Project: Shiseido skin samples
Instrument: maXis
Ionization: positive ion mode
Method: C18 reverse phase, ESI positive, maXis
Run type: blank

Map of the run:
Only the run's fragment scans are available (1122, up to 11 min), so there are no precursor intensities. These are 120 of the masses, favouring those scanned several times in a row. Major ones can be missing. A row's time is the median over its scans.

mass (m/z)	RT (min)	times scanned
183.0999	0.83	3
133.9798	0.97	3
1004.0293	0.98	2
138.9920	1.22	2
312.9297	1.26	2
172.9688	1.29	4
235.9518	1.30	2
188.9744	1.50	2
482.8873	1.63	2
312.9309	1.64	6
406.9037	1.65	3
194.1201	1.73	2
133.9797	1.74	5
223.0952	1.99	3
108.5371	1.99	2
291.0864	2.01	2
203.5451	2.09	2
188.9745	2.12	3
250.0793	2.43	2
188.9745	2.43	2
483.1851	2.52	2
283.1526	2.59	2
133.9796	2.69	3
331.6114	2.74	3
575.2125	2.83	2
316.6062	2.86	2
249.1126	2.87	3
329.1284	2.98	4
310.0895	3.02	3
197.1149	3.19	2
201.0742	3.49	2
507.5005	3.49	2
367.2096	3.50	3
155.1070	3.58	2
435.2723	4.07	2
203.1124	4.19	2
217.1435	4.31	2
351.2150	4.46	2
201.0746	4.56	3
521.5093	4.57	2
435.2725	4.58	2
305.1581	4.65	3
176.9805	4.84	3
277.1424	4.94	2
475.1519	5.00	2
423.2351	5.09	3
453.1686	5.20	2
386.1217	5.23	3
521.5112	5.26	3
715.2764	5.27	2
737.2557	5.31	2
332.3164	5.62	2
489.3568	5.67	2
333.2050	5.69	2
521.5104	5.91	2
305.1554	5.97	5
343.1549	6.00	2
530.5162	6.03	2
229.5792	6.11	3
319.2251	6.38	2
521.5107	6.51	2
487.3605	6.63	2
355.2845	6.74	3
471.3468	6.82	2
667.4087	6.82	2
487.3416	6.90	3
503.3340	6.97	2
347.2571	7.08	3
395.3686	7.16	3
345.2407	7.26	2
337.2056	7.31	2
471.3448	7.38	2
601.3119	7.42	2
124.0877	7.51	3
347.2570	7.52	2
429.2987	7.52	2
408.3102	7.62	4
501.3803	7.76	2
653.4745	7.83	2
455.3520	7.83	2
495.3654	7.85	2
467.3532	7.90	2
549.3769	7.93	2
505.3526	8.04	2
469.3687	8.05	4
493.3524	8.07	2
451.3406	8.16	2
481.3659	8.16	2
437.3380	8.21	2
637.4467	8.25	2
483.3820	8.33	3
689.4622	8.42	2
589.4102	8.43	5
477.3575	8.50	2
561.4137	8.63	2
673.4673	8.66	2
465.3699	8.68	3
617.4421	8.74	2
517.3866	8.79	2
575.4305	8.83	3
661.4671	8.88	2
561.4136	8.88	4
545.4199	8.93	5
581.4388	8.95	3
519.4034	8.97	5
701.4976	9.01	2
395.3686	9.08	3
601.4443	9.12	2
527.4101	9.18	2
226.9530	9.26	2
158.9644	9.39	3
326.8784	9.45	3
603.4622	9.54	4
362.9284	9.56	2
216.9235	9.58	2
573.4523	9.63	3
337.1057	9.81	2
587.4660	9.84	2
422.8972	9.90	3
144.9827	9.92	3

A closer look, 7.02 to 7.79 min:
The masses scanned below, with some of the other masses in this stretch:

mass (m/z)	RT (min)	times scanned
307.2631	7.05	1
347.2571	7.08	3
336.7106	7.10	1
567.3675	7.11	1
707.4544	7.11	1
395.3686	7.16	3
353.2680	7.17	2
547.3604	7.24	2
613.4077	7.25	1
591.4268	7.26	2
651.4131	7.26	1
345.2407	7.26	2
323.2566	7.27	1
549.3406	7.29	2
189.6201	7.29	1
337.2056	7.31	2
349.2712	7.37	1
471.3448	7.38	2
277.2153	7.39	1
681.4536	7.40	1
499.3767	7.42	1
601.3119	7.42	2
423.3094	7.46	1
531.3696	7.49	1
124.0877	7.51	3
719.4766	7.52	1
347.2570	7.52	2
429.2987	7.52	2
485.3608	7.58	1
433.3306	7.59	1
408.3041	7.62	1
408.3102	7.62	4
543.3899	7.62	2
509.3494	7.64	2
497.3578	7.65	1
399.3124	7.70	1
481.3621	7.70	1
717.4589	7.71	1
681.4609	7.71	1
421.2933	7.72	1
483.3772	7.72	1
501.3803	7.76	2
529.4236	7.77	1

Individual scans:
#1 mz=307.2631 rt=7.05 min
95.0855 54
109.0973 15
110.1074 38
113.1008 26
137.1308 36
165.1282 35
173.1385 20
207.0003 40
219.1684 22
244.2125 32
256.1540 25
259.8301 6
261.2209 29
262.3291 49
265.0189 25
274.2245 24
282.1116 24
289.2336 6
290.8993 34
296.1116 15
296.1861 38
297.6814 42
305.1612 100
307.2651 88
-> Composition C20H35O2+; not identified further. This scan alone may not settle the call. Much of the strong signal is not assigned to this ion.

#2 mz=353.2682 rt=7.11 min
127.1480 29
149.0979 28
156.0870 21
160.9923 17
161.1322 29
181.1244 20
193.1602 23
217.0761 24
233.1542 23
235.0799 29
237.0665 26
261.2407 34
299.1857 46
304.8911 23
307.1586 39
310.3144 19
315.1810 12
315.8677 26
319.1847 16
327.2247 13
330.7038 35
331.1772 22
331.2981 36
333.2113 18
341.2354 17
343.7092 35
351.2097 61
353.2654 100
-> Composition C19H38NaO4+; not identified further. Another ion of the same compound would help confirm this. Much of the strong signal is not assigned to this ion.

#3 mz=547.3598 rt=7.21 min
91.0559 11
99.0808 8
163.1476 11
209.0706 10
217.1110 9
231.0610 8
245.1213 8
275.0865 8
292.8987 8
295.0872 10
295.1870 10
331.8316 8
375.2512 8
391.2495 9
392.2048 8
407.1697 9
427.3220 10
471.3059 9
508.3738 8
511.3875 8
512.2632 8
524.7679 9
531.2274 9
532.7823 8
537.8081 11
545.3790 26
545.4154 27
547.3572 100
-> Neutral losses: HCl to 511.3875. No formula scored well. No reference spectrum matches.

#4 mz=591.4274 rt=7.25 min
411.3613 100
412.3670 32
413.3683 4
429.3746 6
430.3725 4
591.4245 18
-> C35H59O7+; most likely C35H58O7 as [M+H]+. No structure assigned.
Assigned peaks: 411.3613 C29H47O+; 429.3746 C29H49O2+; 591.4245 C35H59O7+ precursor
Ranked candidates for C35H58O7 [M+H]+: CCC(CCC(C)C1CCC2C3C(=O)C=C4CC(OC5OC(CO)C(O)C(O)C5O)CCC4(C)C3CCC12C)C(C)C, p=47%; none of these, p=53%

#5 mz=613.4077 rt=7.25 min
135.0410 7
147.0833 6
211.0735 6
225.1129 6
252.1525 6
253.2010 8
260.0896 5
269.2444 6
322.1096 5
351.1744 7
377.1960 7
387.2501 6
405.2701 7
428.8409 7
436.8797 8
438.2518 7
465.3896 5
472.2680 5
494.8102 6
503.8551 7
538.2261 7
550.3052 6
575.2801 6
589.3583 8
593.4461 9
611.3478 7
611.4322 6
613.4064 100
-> Elutes with scan 4, and the two masses fit one molecule, C35H58O7, as [M+H]+ there and [M+Na]+ here. The ion is then C35H58NaO7+.

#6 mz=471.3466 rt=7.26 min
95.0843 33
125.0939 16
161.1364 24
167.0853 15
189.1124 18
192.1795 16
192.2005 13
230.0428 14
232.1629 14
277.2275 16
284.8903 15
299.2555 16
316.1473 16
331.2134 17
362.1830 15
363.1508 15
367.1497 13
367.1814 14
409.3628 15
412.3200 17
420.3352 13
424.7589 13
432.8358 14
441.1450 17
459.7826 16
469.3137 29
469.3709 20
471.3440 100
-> Best ion formula, uncertain: C30H47O4+. Much of the strong signal is not assigned to this ion.

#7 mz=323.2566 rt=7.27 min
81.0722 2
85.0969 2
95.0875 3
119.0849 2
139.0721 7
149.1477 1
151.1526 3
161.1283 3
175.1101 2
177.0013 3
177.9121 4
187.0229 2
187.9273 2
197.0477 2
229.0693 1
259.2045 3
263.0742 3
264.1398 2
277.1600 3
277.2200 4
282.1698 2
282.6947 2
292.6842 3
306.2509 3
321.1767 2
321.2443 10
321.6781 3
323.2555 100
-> Best ion formula, uncertain: C18H36NaO3+. Another ion of the same compound would help confirm this.

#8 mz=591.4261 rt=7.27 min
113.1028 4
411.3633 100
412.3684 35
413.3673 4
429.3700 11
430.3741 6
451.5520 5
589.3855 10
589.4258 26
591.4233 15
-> C35H59O7+; most likely C35H58O7 as [M+H]+. No structure assigned.
Assigned peaks: 411.3633 C29H47O+; 429.3700 C29H49O2+; 591.4233 C35H59O7+ precursor
Ranked candidates for C35H58O7 [M+H]+: CCC(CCC(C)C1CCC2C3C(=O)C=C4CC(OC5OC(CO)C(O)C(O)C5O)CCC4(C)C3CCC12C)C(C)C, p=47%; none of these, p=53%

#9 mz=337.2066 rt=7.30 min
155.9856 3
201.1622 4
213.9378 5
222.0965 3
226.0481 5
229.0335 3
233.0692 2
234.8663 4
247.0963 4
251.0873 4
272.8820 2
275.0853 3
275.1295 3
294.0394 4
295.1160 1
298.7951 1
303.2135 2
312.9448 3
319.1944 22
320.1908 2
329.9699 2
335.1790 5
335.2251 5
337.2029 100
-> Neutral losses: H2O to 319.1944. Tentative formulas, best first: C17H29N4OS+, score 0.17. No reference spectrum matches.

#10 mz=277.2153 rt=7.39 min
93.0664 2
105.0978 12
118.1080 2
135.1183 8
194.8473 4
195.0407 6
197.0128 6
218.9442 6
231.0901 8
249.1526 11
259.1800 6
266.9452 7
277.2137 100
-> Best ion formula, uncertain: C16H30NaO2+. Another ion of the same compound would help confirm this.

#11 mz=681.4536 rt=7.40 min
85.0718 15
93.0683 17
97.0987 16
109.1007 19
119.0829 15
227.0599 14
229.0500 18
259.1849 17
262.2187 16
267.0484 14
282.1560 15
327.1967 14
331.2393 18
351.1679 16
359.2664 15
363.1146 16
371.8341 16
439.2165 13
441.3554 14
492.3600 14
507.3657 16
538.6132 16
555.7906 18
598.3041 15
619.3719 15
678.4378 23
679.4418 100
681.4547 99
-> No formula scored well. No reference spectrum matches.

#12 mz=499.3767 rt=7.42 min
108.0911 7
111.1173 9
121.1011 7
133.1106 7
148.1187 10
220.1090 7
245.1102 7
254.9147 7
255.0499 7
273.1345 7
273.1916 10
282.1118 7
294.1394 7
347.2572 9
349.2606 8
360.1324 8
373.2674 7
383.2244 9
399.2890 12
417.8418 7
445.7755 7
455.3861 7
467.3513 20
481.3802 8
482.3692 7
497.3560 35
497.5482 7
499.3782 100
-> Neutral losses: CH4O to 467.3513, CO2 to 455.3861. By mass alone: 111.1173 C8H15+. No formula scored well. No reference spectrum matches.

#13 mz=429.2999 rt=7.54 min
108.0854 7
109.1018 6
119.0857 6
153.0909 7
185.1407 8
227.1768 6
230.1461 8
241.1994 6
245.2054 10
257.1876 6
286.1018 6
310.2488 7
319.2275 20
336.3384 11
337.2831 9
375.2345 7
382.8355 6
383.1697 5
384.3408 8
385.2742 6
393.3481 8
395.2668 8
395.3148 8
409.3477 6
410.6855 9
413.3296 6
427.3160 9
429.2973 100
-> Neutral losses: H2S to 395.3148. By mass alone: 109.1018 C8H13+. No formula scored well. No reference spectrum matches.

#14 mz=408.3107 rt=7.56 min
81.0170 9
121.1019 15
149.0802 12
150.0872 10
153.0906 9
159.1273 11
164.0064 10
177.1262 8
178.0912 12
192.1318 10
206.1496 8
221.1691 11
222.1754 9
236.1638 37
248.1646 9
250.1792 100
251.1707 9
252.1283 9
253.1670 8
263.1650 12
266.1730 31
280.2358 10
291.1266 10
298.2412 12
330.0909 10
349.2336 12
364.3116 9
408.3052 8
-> Tentative formulas, best first: C24H42NO4+, score 0.67. Assuming C24H42NO4+: fragment formulas: 349.2336 C21H33O4+, 298.2412 C17H32NO3+, 266.1730 C15H24NO3+, 263.1650 C16H23O3+, 250.1792 C15H24NO2+, 248.1646 C15H22NO2+, 236.1638 C14H22NO2+, 177.1262 C12H17O+, 153.0906 C9H13O2+, 149.0802 C6H13O4+, 121.1019 C9H13+. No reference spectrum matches.

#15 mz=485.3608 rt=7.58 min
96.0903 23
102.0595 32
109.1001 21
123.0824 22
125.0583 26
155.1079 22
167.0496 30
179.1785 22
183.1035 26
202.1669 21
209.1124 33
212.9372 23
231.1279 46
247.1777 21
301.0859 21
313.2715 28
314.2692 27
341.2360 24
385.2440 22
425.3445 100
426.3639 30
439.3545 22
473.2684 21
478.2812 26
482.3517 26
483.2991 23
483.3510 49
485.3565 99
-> Neutral losses: CH2O2 to 439.3545. By mass alone: 123.0824 C8H11O+. No formula scored well. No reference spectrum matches.

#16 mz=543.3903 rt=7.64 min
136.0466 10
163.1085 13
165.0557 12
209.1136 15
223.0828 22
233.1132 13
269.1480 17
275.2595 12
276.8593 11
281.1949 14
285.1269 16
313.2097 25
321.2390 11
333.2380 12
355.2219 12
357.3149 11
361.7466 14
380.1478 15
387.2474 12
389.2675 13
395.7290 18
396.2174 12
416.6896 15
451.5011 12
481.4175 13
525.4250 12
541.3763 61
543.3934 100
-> Composition C28H56NaO8+; not identified further. Another ion of the same compound would help confirm this.

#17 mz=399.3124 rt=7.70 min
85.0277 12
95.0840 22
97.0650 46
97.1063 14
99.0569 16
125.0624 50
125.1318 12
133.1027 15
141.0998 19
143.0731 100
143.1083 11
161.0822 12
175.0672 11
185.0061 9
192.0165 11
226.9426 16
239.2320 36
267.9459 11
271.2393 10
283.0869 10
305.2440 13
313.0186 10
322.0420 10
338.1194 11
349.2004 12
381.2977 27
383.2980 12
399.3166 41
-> Composition C23H43O5+; not identified further. This scan alone may not settle the call. Much of the strong signal is not assigned to this ion.

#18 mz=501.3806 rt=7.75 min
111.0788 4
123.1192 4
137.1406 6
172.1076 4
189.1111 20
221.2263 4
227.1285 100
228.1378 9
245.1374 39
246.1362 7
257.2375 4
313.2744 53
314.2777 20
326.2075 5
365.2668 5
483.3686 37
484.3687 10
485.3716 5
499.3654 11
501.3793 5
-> Best ion formula, uncertain: C28H53O7+.
Assigned peaks: 111.0788 C7H11O+; 189.1111 C9H17O4+; 221.2263 C16H29+; 227.1285 C12H19O4+; 245.1374 C12H21O5+; 313.2744 C19H37O3+; 483.3686 C28H51O6+ loss of H2O; 501.3793 C28H53O7+ precursor

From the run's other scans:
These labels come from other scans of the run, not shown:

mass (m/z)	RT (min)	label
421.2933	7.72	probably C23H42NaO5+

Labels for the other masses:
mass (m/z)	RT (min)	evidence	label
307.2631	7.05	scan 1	probably C20H35O2+ (the spectrum may be mixed)
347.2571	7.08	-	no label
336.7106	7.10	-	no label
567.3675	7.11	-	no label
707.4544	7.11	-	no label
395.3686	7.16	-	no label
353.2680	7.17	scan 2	probably C19H38NaO4+ (the spectrum may be mixed)
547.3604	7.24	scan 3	no label
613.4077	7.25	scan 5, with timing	probably [M+Na]+ of the molecule that gives 591.4268 (C35H58O7)
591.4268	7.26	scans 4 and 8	probably C35H58O7 [M+H]+
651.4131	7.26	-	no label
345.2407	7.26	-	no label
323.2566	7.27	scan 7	tentatively C18H36NaO3+
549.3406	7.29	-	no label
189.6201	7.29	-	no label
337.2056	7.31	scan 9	no label
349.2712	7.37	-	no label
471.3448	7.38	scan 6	tentatively C30H47O4+ (the spectrum may be mixed)
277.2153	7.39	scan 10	tentatively C16H30NaO2+
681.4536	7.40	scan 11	no label
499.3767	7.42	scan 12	no label
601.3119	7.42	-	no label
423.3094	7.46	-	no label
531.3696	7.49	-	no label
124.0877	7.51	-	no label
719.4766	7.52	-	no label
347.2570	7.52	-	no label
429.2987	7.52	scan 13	no label
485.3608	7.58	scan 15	no label
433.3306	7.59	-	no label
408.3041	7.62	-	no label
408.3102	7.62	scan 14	no label
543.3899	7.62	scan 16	probably C28H56NaO8+
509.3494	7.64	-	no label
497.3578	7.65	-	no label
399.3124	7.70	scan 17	probably C23H43O5+ (the spectrum may be mixed)
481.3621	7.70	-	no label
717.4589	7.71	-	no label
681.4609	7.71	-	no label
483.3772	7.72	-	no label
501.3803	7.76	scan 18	tentatively C28H53O7+
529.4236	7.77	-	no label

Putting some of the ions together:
- At 7.26 min, 2 masses probably come from one molecule, C35H58O7: 591.4268 [M+H]+ and 613.4077 [M+Na]+.